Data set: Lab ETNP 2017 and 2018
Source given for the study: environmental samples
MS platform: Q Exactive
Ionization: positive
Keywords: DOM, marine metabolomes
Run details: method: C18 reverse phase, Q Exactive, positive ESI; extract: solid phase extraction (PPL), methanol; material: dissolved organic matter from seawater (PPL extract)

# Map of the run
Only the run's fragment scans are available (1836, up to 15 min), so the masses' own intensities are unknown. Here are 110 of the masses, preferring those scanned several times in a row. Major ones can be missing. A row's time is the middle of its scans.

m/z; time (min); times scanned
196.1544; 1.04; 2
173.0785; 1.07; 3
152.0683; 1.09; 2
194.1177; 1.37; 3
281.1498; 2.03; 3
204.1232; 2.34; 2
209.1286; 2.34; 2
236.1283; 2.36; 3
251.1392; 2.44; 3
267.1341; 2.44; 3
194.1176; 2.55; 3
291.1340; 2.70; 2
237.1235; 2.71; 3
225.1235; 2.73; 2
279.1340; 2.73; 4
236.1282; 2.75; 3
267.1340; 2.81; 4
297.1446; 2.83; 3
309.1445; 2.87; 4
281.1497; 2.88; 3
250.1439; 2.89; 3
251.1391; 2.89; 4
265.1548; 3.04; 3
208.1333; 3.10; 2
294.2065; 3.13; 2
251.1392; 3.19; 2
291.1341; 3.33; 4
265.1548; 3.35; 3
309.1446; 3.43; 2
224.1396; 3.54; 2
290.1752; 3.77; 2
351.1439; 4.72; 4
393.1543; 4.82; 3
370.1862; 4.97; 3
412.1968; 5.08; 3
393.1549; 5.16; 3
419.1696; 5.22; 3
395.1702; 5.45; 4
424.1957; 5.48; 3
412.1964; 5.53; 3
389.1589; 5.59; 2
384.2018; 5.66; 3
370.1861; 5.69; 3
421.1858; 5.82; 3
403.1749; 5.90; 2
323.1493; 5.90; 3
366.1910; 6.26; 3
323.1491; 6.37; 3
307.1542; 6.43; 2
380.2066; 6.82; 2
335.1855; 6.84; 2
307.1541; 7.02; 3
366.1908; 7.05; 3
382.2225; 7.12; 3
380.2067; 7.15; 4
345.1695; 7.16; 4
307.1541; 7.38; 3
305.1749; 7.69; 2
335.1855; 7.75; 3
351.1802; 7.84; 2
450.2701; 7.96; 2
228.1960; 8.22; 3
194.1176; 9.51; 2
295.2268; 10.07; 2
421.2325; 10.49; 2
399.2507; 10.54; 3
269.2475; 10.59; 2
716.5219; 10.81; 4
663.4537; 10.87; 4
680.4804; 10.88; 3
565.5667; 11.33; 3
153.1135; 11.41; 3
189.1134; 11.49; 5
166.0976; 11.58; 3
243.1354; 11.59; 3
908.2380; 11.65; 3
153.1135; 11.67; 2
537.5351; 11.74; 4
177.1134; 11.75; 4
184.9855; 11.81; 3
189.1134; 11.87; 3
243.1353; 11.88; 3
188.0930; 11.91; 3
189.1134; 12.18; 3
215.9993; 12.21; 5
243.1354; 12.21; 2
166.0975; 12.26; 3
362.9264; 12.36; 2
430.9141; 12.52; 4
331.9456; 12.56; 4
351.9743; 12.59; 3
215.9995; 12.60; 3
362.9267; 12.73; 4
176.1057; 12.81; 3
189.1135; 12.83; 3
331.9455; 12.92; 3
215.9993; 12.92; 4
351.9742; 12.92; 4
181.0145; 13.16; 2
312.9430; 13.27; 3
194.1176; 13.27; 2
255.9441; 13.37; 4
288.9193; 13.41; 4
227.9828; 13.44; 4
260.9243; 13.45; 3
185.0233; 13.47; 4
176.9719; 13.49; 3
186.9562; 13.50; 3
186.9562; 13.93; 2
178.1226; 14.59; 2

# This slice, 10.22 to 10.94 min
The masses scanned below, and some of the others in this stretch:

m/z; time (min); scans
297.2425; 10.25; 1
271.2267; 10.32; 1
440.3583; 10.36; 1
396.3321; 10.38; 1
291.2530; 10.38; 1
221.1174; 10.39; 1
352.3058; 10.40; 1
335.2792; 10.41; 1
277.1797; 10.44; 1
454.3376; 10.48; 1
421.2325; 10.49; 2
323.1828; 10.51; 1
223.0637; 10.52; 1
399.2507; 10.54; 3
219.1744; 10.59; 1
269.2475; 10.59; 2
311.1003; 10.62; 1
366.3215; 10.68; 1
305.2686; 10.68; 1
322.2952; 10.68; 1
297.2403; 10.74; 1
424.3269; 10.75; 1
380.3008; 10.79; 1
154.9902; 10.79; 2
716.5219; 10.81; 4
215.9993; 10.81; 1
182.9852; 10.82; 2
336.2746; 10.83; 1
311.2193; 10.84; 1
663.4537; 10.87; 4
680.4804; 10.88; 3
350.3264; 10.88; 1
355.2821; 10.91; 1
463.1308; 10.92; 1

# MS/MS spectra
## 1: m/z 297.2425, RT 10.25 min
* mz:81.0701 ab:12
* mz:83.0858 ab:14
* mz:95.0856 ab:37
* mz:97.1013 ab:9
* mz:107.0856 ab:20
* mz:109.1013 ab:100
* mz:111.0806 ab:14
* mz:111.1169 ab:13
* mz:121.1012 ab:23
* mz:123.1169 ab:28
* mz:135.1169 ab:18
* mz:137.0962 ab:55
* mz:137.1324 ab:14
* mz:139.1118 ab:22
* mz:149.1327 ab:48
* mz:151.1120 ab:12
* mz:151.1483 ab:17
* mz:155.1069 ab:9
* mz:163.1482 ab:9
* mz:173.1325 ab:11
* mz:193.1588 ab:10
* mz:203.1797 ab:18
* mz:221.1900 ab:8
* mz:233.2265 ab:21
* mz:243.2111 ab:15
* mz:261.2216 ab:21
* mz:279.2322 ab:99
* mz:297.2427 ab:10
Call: Ion C18H33O3+, likely [M+H]+ of C18H32O3; structure open.
Peaks: m/z 297.2427 C18H33O3+ precursor | m/z 279.2322 C18H31O2+ loss of H2O | m/z 261.2216 C18H29O+ loss of 2 H2O | m/z 243.2111 C18H27+ loss of 3 H2O | m/z 233.2265 C17H29+ loss of CH2O2 + H2O | m/z 221.1900 C15H25O+ loss of C3H8O2 | m/z 203.1797 C15H23+ | m/z 193.1588 C13H21O+ | m/z 163.1482 C12H19+ | m/z 155.1069 C9H15O2+ | m/z 151.1483 C11H19+ | m/z 151.1120 C10H15O+ | m/z 149.1327 C11H17+ | m/z 139.1118 C9H15O+ | m/z 137.1324 C10H17+ | m/z 137.0962 C9H13O+ | m/z 135.1169 C10H15+ | m/z 123.1169 C9H15+ | m/z 121.1012 C9H13+ | m/z 111.1169 C8H15+ | m/z 111.0806 C7H11O+ | m/z 109.1013 C8H13+ | m/z 107.0856 C8H11+ | m/z 97.1013 C7H13+ | m/z 95.0856 C7H11+ | m/z 83.0858 C6H11+ | m/z 81.0701 C6H9+

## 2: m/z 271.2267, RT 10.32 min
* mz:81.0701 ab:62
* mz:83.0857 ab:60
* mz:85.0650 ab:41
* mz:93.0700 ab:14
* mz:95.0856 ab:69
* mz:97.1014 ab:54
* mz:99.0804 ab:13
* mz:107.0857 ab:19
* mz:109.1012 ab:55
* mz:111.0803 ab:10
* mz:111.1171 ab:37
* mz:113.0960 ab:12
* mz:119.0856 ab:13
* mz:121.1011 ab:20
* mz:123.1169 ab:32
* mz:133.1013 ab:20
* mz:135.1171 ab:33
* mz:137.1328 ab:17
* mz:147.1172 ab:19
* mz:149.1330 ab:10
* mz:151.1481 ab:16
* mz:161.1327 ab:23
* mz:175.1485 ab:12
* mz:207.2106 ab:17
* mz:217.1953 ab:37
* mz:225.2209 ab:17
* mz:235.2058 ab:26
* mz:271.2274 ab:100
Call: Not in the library, but it fragments like 12-Hydroxy lauric acid (O=C(O)CCCCCCCCCCCO) offset by +54.0470 = +C4H6. 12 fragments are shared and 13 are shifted. So [M+H]+ of C16H30O3. The formula is firmer than the structure.
Peaks: m/z 271.2274 C16H31O3+ precursor | m/z 235.2058 C16H27O+ loss of 2 H2O | m/z 217.1953 C16H25+ loss of 3 H2O | m/z 175.1485 C13H19+ | m/z 151.1481 C11H19+ | m/z 149.1330 C11H17+ | m/z 147.1172 C11H15+ | m/z 137.1328 C10H17+ | m/z 135.1171 C10H15+ | m/z 133.1013 C10H13+ | m/z 123.1169 C9H15+ | m/z 121.1011 C9H13+ | m/z 113.0960 C7H13O+ | m/z 111.1171 C8H15+ | m/z 111.0803 C7H11O+ | m/z 109.1012 C8H13+ | m/z 107.0857 C8H11+ | m/z 99.0804 C6H11O+ | m/z 97.1014 C7H13+ | m/z 95.0856 C7H11+ | m/z 93.0700 C7H9+ | m/z 85.0650 C5H9O+ | m/z 83.0857 C6H11+ | m/z 81.0701 C6H9+

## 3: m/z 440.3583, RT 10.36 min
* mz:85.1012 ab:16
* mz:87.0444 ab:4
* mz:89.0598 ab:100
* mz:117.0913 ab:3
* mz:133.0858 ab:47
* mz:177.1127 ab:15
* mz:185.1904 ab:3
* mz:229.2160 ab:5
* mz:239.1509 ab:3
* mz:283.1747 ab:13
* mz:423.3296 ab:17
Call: Ion C22H50NO7+, likely [M+NH4]+ of C22H46O7; structure open. Likely class: Organooxygen compounds.
Peaks: m/z 283.1747 C12H27O7+ | m/z 229.2160 C14H29O2+ | m/z 177.1127 C8H17O4+ | m/z 133.0858 C6H13O3+ | m/z 89.0598 C4H9O2+ | m/z 87.0444 C4H7O2+ | m/z 85.1012 C6H13+
Chance of each structure for C22H46O7 [M+NH4]+: CCCCCCCCCCOCCOCCOCCOCCOCCOCCO, p=0.45 | CC(C)CCCCCCCOCCOCCOCCOCCOCCOCCO, p=0.06 | none of these, p=0.49

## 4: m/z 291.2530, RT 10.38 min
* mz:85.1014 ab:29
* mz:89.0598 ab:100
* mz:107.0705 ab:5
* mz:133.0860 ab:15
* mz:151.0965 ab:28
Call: Ion C16H35O4+, likely [M+H]+ of C16H34O4; structure open. Likely class: Organooxygen compounds.
Peaks: m/z 151.0965 C6H15O4+ | m/z 107.0705 C4H11O3+ | m/z 85.1014 C6H13+

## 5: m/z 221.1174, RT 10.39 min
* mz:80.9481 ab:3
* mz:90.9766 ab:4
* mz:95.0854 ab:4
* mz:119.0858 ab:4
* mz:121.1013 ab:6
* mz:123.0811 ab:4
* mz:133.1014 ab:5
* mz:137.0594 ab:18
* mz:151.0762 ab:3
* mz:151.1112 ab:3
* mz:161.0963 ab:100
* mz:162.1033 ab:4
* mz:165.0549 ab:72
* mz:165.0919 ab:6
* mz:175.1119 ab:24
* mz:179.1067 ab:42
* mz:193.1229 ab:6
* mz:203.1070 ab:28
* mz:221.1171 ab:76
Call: Ion formula C13H17O3+; adduct and structure open.
Peaks: m/z 221.1171 C13H17O3+ precursor | m/z 203.1070 C13H15O2+ loss of H2O | m/z 193.1229 C12H17O2+ loss of CO | m/z 179.1067 C11H15O2+ loss of C2H2O | m/z 175.1119 C12H15O+ loss of CH2O2 | m/z 165.0919 C10H13O2+ loss of C3H4O | m/z 165.0549 C9H9O3+ loss of C4H8 | m/z 161.0963 C11H13O+ loss of C2H4O2 | m/z 137.0594 C8H9O2+ loss of C5H8O | m/z 133.1014 C10H13+ loss of C3H4O3 | m/z 123.0811 C8H11O+ loss of C5H6O2 | m/z 121.1013 C9H13+ | m/z 119.0858 C9H11+

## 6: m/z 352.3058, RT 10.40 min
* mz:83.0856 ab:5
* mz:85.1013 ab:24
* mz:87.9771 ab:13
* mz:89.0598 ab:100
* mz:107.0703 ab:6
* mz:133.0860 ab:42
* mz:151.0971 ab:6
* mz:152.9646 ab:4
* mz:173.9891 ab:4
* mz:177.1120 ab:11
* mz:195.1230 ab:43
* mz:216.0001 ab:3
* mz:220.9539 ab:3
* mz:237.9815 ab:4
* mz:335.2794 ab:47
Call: Ion C18H42NO5+, likely [M+NH4]+ of C18H38O5; structure open. Likely class: Organooxygen compounds.
Peaks: m/z 335.2794 C18H39O5+ loss of NH3 | m/z 195.1230 C8H19O5+ | m/z 151.0971 C6H15O4+ | m/z 107.0703 C4H11O3+ | m/z 85.1013 C6H13+ | m/z 83.0856 C6H11+
Chance of each structure for C18H38O5 [M+NH4]+: 2-[2-[2-(2-decoxyethoxy)ethoxy]ethoxy]ethanol, CCCCCCCCCCOCCOCCOCCOCCO, p=0.37 | 2-[2-[2-[2-(8-methylnonoxy)ethoxy]ethoxy]ethoxy]ethanol, CC(C)CCCCCCCOCCOCCOCCOCCO, p=0.05 | none of these, p=0.58

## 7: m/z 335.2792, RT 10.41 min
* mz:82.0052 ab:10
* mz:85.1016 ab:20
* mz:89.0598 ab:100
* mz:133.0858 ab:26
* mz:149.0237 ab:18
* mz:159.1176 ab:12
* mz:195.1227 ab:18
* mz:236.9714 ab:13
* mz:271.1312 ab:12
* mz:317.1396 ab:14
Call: Elutes with scan 6, and together they fit one molecule, C18H38O5, as [M+NH4]+ there and [M+H]+ here. That would make the ion C18H39O5+.
Peaks: m/z 195.1227 C8H19O5+ | m/z 159.1176 C12H15+ | m/z 85.1016 C6H13+
Chance of each structure for C18H38O5 [M+H]+: 2-[2-[2-(2-decoxyethoxy)ethoxy]ethoxy]ethanol, CCCCCCCCCCOCCOCCOCCOCCO, p=0.44 | 2-[2-[2-[2-(8-methylnonoxy)ethoxy]ethoxy]ethoxy]ethanol, CC(C)CCCCCCCOCCOCCOCCOCCO, p=0.04 | 2-[2-[2-[2-(3-methylnonoxy)ethoxy]ethoxy]ethoxy]ethanol, CCCCCCC(C)CCOCCOCCOCCOCCO, p=0.03 | none of these, p=0.49

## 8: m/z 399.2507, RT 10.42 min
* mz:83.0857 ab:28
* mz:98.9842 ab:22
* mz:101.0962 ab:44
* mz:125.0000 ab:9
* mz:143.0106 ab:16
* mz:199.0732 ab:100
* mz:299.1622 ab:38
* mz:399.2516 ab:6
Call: Putatively Tri(butoxyethyl)phosphate (C18H39O7P, [M+H]+): CCCCOCCOP(=O)(OCCOCCCC)OCCOCCCC.
Peaks: m/z 399.2516 C18H40O7P+ precursor | m/z 299.1622 C12H28O6P+ | m/z 199.0732 C6H16O5P+ | m/z 143.0106 C2H8O5P+ | m/z 125.0000 C2H6O4P+ | m/z 101.0962 C6H13O+ | m/z 98.9842 H4O4P+ | m/z 83.0857 C6H11+

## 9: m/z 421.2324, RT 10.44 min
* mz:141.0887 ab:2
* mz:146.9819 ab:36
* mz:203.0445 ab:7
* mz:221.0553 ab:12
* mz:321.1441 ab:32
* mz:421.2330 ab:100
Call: Comes out with scan 8, and together they fit one molecule, C18H39O7P, as [M+H]+ there and [M+Na]+ here. The ion is then C18H39NaO7P+.
Peaks: m/z 421.2330 C18H39NaO7P+ precursor | m/z 321.1441 C12H27NaO6P+ | m/z 221.0553 C6H15NaO5P+ | m/z 203.0445 C6H13NaO4P+ | m/z 146.9819 C2H5NaO4P+ | m/z 141.0887 C6H14NaO2+
Chance of each structure for C18H39O7P [M+Na]+: Tri(butoxyethyl)phosphate, CCCCOCCOP(=O)(OCCOCCCC)OCCOCCCC, p=0.17 | none of these, p=0.83

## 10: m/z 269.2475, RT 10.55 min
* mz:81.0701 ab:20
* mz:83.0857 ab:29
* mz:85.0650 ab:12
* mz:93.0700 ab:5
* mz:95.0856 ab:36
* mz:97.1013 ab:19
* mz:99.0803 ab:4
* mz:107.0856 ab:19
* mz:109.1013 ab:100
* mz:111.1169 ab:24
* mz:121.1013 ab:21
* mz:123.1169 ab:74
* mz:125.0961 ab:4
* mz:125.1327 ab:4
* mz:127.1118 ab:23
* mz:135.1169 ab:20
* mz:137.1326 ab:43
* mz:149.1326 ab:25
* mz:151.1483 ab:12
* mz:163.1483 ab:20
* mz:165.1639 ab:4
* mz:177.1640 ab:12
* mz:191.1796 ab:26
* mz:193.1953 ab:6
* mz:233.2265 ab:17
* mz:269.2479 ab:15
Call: Ion C17H33O2+, likely [M+H]+ of C17H32O2; structure open.
Peaks: m/z 269.2479 C17H33O2+ precursor | m/z 233.2265 C17H29+ loss of 2 H2O | m/z 193.1953 C14H25+ loss of C3H8O2 | m/z 191.1796 C14H23+ | m/z 151.1483 C11H19+ | m/z 137.1326 C10H17+ | m/z 135.1169 C10H15+ | m/z 127.1118 C8H15O+ | m/z 125.0961 C8H13O+ | m/z 123.1169 C9H15+ | m/z 121.1013 C9H13+ | m/z 111.1169 C8H15+ | m/z 109.1013 C8H13+ | m/z 107.0856 C8H11+ | m/z 97.1013 C7H13+ | m/z 95.0856 C7H11+ | m/z 93.0700 C7H9+ | m/z 85.0650 C5H9O+ | m/z 83.0857 C6H11+ | m/z 81.0701 C6H9+

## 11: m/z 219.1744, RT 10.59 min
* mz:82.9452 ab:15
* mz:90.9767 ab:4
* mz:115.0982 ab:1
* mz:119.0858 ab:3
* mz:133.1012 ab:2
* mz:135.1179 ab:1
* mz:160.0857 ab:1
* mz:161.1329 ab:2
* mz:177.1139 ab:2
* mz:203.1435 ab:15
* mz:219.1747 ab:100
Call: Ion formula C15H23O+; adduct and structure open.
Peaks: m/z 219.1747 C15H23O+ precursor | m/z 203.1435 C14H19O+ loss of CH4 | m/z 161.1329 C12H17+ loss of C3H6O | m/z 135.1179 C10H15+ loss of C5H8O | m/z 133.1012 C10H13+ loss of C5H10O | m/z 119.0858 C9H11+

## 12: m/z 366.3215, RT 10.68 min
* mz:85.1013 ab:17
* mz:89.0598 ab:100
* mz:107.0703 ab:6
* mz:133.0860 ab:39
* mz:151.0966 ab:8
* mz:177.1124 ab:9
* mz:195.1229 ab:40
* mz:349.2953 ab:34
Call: Ion C19H44NO5+, likely [M+NH4]+ of C19H40O5; structure open. Likely class: Organooxygen compounds.
Peaks: m/z 349.2953 C19H41O5+ loss of NH3 | m/z 195.1229 C8H19O5+ | m/z 151.0966 C6H15O4+ | m/z 107.0703 C4H11O3+ | m/z 85.1013 C6H13+
Chance of each structure for C19H40O5 [M+NH4]+: 2-[2-[2-(2-undecoxyethoxy)ethoxy]ethoxy]ethanol, CCCCCCCCCCCOCCOCCOCCOCCO, p=0.49 | none of these, p=0.51

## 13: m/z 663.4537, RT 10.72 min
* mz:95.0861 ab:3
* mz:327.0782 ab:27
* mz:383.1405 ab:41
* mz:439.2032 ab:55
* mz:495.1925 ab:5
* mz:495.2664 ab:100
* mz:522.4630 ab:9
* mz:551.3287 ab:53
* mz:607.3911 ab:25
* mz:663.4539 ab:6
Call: [M+H]+ of C42H63O4P, probably Tris(2,4-di-tert-butylphenyl)phosphate, CC(C)(C)c1ccc(OP(=O)(Oc2ccc(C(C)(C)C)cc2C(C)(C)C)Oc2ccc(C(C)(C)C)cc2C(C)(C)C)c(C(C)(C)C)c1. Likely class: Organic phosphoric acids and derivatives.
Peaks: m/z 663.4539 C42H64O4P+ precursor | m/z 607.3911 C38H56O4P+ loss of C4H8 | m/z 551.3287 C34H48O4P+ | m/z 495.2664 C30H40O4P+ | m/z 439.2032 C26H32O4P+ | m/z 383.1405 C22H24O4P+ | m/z 327.0782 C18H16O4P+
Chance of each structure for C42H63O4P [M+H]+: Tris(2,4-di-tert-butylphenyl)phosphate, CC(C)(C)c1ccc(OP(=O)(Oc2ccc(C(C)(C)C)cc2C(C)(C)C)Oc2ccc(C(C)(C)C)cc2C(C)(C)C)c(C(C)(C)C)c1, p=0.77 | tris(3,5-ditert-butylphenyl) phosphate, CC(C)(C)c1cc(OP(=O)(Oc2cc(C(C)(C)C)cc(C(C)(C)C)c2)Oc2cc(C(C)(C)C)cc(C(C)(C)C)c2)cc(C(C)(C)C)c1, p=0.04 | none of these, p=0.19

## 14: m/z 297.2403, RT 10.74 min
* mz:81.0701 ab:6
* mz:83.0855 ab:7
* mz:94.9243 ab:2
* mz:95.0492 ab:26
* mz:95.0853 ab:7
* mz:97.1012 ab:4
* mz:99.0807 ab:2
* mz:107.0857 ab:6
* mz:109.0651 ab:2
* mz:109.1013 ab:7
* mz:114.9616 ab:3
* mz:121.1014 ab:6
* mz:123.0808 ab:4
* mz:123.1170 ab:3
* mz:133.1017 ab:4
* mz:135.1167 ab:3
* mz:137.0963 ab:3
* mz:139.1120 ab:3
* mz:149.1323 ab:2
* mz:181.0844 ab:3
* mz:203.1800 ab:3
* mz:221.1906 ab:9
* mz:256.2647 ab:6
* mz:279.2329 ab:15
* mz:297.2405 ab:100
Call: Ion formula probably C16H34NaO3+. This ion alone may not settle the call.

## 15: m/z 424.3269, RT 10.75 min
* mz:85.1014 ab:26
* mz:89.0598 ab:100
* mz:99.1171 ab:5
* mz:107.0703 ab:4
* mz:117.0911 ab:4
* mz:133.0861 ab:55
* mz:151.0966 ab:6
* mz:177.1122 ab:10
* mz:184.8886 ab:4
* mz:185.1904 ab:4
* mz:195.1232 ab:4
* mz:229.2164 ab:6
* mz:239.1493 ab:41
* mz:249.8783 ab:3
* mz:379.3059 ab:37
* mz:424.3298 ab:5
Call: Ion formula probably C21H46NO7+.
Peaks: m/z 424.3298 C21H46NO7+ precursor | m/z 379.3059 C20H43O6+ loss of CH3NO | m/z 239.1493 C10H23O6+ | m/z 229.2164 C14H29O2+ | m/z 195.1232 C8H19O5+ | m/z 177.1122 C8H17O4+ | m/z 151.0966 C6H15O4+ | m/z 133.0861 C6H13O3+ | m/z 99.1171 C7H15+ | m/z 89.0598 C4H9O2+ | m/z 85.1014 C6H13+
Chance of each structure for C21H42O7 [M+NH4]+: CCCCCCCCCCOCCOCCOCCOCCOCCOC=O (in silico), p=0.13 | none of these, p=0.87

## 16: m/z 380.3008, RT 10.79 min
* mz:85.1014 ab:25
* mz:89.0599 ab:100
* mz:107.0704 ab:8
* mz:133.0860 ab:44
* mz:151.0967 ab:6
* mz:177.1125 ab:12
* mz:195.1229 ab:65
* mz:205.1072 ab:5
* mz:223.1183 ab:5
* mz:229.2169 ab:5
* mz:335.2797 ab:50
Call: Ion C19H42NO6+, likely [M+NH4]+ of C19H38O6; structure open. Likely class: Carboxylic acids and derivatives.
Peaks: m/z 335.2797 C18H39O5+ loss of CH3NO | m/z 229.2169 C14H29O2+ | m/z 223.1183 C9H19O6+ | m/z 205.1072 C9H17O5+ | m/z 195.1229 C8H19O5+ | m/z 177.1125 C8H17O4+ | m/z 151.0967 C6H15O4+ | m/z 133.0860 C6H13O3+ | m/z 107.0704 C4H11O3+ | m/z 89.0599 C4H9O2+ | m/z 85.1014 C6H13+
Chance of each structure for C19H38O6 [M+NH4]+: CCCCCCCCCCOCCOCCOCCOCCOC=O (in silico), p=0.18 | none of these, p=0.82

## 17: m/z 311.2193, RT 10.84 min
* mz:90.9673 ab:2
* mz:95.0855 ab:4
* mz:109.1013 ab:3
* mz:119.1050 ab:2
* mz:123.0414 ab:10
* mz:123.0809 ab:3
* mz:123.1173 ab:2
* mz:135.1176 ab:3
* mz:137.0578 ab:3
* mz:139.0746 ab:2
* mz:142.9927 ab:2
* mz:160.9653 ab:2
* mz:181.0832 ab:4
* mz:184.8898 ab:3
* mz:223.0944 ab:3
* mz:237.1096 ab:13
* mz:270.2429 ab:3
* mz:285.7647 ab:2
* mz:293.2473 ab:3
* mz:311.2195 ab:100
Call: Ion formula probably C16H32NaO4+. A better scan would help confirm this.

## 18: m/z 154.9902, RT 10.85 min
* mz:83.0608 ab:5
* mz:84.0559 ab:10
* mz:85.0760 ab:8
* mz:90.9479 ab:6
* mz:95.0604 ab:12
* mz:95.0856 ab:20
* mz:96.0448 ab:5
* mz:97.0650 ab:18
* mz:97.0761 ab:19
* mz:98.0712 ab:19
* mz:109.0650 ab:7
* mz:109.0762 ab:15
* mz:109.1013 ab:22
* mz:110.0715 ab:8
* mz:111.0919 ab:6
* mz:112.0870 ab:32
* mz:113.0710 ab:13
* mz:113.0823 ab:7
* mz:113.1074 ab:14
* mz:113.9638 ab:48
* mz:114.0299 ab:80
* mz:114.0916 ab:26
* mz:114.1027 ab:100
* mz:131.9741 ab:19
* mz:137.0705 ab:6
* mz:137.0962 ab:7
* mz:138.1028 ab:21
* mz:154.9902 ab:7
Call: No confident formula. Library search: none.

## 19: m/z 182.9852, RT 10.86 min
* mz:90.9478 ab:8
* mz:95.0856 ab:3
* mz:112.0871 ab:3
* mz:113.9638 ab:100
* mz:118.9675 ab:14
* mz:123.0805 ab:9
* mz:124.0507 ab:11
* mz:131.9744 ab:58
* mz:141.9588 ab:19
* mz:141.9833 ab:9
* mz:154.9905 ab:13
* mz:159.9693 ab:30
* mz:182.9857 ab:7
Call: Reads as inorganic or metal-containing ion. A better scan would help confirm this.

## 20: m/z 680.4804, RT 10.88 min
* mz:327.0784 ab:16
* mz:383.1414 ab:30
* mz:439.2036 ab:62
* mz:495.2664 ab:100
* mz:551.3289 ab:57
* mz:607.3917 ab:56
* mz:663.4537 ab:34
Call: Elutes with scan 13, and the two masses fit one molecule, C42H63O4P, as [M+H]+ there and [M+NH4]+ here. [M+NH4]+ of C42H63O4P, probably Tris(2,4-di-tert-butylphenyl)phosphate, CC(C)(C)c1ccc(OP(=O)(Oc2ccc(C(C)(C)C)cc2C(C)(C)C)Oc2ccc(C(C)(C)C)cc2C(C)(C)C)c(C(C)(C)C)c1. Likely class: Organic phosphoric acids and derivatives.
Peaks: m/z 663.4537 C42H64O4P+ loss of NH3 | m/z 607.3917 C38H56O4P+ loss of C4H11N | m/z 551.3289 C34H48O4P+ | m/z 495.2664 C30H40O4P+ | m/z 439.2036 C26H32O4P+ | m/z 383.1414 C22H24O4P+ | m/z 327.0784 C18H16O4P+
Chance of each structure for C42H63O4P [M+NH4]+: Tris(2,4-di-tert-butylphenyl)phosphate, CC(C)(C)c1ccc(OP(=O)(Oc2ccc(C(C)(C)C)cc2C(C)(C)C)Oc2ccc(C(C)(C)C)cc2C(C)(C)C)c(C(C)(C)C)c1, p=0.84 | none of these, p=0.16

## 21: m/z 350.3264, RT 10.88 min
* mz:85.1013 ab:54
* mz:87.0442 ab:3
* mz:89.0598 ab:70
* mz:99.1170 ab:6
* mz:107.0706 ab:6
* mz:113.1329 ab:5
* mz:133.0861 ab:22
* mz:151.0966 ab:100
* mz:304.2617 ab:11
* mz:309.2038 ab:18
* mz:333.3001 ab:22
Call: Tentatively 2-[2-(2-tridecoxyethoxy)ethoxy]ethanol, CCCCCCCCCCCCCOCCOCCOCCO or a related isomer (C19H40O4, [M+NH4]+). Likely class: Organooxygen compounds.
Peaks: m/z 333.3001 C19H41O4+ loss of NH3 | m/z 151.0966 C6H15O4+ | m/z 113.1329 C8H17+ | m/z 107.0706 C4H11O3+ | m/z 99.1170 C7H15+ | m/z 85.1013 C6H13+

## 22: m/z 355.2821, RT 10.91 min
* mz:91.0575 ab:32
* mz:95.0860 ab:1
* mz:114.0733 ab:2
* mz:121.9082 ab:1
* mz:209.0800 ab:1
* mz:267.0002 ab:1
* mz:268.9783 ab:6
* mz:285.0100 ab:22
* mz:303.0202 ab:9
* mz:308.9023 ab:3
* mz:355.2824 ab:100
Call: Comes out with scan 21, and together they fit one molecule, C19H40O4, as [M+NH4]+ there and [M+Na]+ here. The ion is then C19H40NaO4+.

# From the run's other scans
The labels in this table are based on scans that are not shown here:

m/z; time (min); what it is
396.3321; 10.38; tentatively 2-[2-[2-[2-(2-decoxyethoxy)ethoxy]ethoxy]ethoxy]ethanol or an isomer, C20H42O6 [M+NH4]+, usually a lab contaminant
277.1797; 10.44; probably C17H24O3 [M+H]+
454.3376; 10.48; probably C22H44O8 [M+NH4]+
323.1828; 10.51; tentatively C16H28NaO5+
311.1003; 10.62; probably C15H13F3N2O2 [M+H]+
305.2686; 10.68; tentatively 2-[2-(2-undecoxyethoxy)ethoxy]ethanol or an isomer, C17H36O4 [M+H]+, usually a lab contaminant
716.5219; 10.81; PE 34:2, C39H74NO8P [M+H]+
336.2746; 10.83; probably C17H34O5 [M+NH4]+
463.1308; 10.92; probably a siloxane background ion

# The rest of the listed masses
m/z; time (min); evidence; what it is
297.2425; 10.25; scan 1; probably C18H32O3 [M+H]+
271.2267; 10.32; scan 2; probably C16H30O3 [M+H]+
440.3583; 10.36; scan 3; probably C22H46O7 [M+NH4]+
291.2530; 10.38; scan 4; probably C16H34O4 [M+H]+
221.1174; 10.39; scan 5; C13H17O3+
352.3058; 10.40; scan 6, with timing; probably [M+NH4]+ of the molecule that gives 335.2792 (C18H38O5)
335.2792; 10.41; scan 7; probably C18H38O5 [M+H]+
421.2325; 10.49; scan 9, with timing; probably [M+Na]+ of the molecule that gives 399.2507 (putatively Tri(butoxyethyl)phosphate), usually a lab contaminant
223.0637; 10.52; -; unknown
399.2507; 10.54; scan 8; putatively Tri(butoxyethyl)phosphate, C18H39O7P [M+H]+, usually a lab contaminant
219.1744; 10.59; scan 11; C15H23O+
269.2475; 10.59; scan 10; probably C17H32O2 [M+H]+
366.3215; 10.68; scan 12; probably C19H40O5 [M+NH4]+
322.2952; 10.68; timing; probably [M+NH4]+ of the molecule that gives 305.2686 (tentatively 2-[2-(2-undecoxyethoxy)ethoxy]ethanol or an isomer), usually a lab contaminant
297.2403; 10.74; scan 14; tentatively C16H34NaO3+
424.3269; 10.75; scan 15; tentatively C21H46NO7+
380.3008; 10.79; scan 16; probably C19H38O6 [M+NH4]+
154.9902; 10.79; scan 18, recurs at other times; unknown (perhaps background, or a peak's tail)
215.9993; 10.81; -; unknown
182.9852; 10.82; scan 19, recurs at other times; probably an inorganic or metal-containing ion (perhaps background, or a peak's tail)
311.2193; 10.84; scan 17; tentatively C16H32NaO4+
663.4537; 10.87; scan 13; likely Tris(2,4-di-tert-butylphenyl)phosphate, C42H63O4P [M+H]+, usually a lab contaminant
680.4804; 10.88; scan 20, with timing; probably [M+NH4]+ of the molecule that gives 663.4537 (likely Tris(2,4-di-tert-butylphenyl)phosphate), usually a lab contaminant
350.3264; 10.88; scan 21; tentatively 2-[2-(2-tridecoxyethoxy)ethoxy]ethanol or an isomer, C19H40O4 [M+NH4]+, usually a lab contaminant
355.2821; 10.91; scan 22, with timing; probably [M+Na]+ of the molecule that gives 350.3264 (tentatively 2-[2-(2-tridecoxyethoxy)ethoxy]ethanol or an isomer), usually a lab contaminant

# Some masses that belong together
- At 10.41 min, 2 masses probably come from one molecule, C18H38O5: 335.2792 [M+H]+ and 352.3058 [M+NH4]+.
- At 10.54 min, 2 masses probably come from one molecule, putatively Tri(butoxyethyl)phosphate (C18H39O7P), usually a lab contaminant: 399.2507 [M+H]+ and 421.2325 [M+Na]+.
- At 10.68 min, 2 masses probably come from one molecule, tentatively 2-[2-(2-undecoxyethoxy)ethoxy]ethanol or an isomer (C17H36O4), usually a lab contaminant: 305.2686 [M+H]+ and 322.2952 [M+NH4]+.
- At 10.87 min, 2 masses probably come from one molecule, likely Tris(2,4-di-tert-butylphenyl)phosphate (C42H63O4P), usually a lab contaminant: 663.4537 [M+H]+ and 680.4804 [M+NH4]+.
- At 10.88 min, 2 masses probably come from one molecule, tentatively 2-[2-(2-tridecoxyethoxy)ethoxy]ethanol or an isomer (C19H40O4), usually a lab contaminant: 350.3264 [M+NH4]+ and 355.2821 [M+Na]+.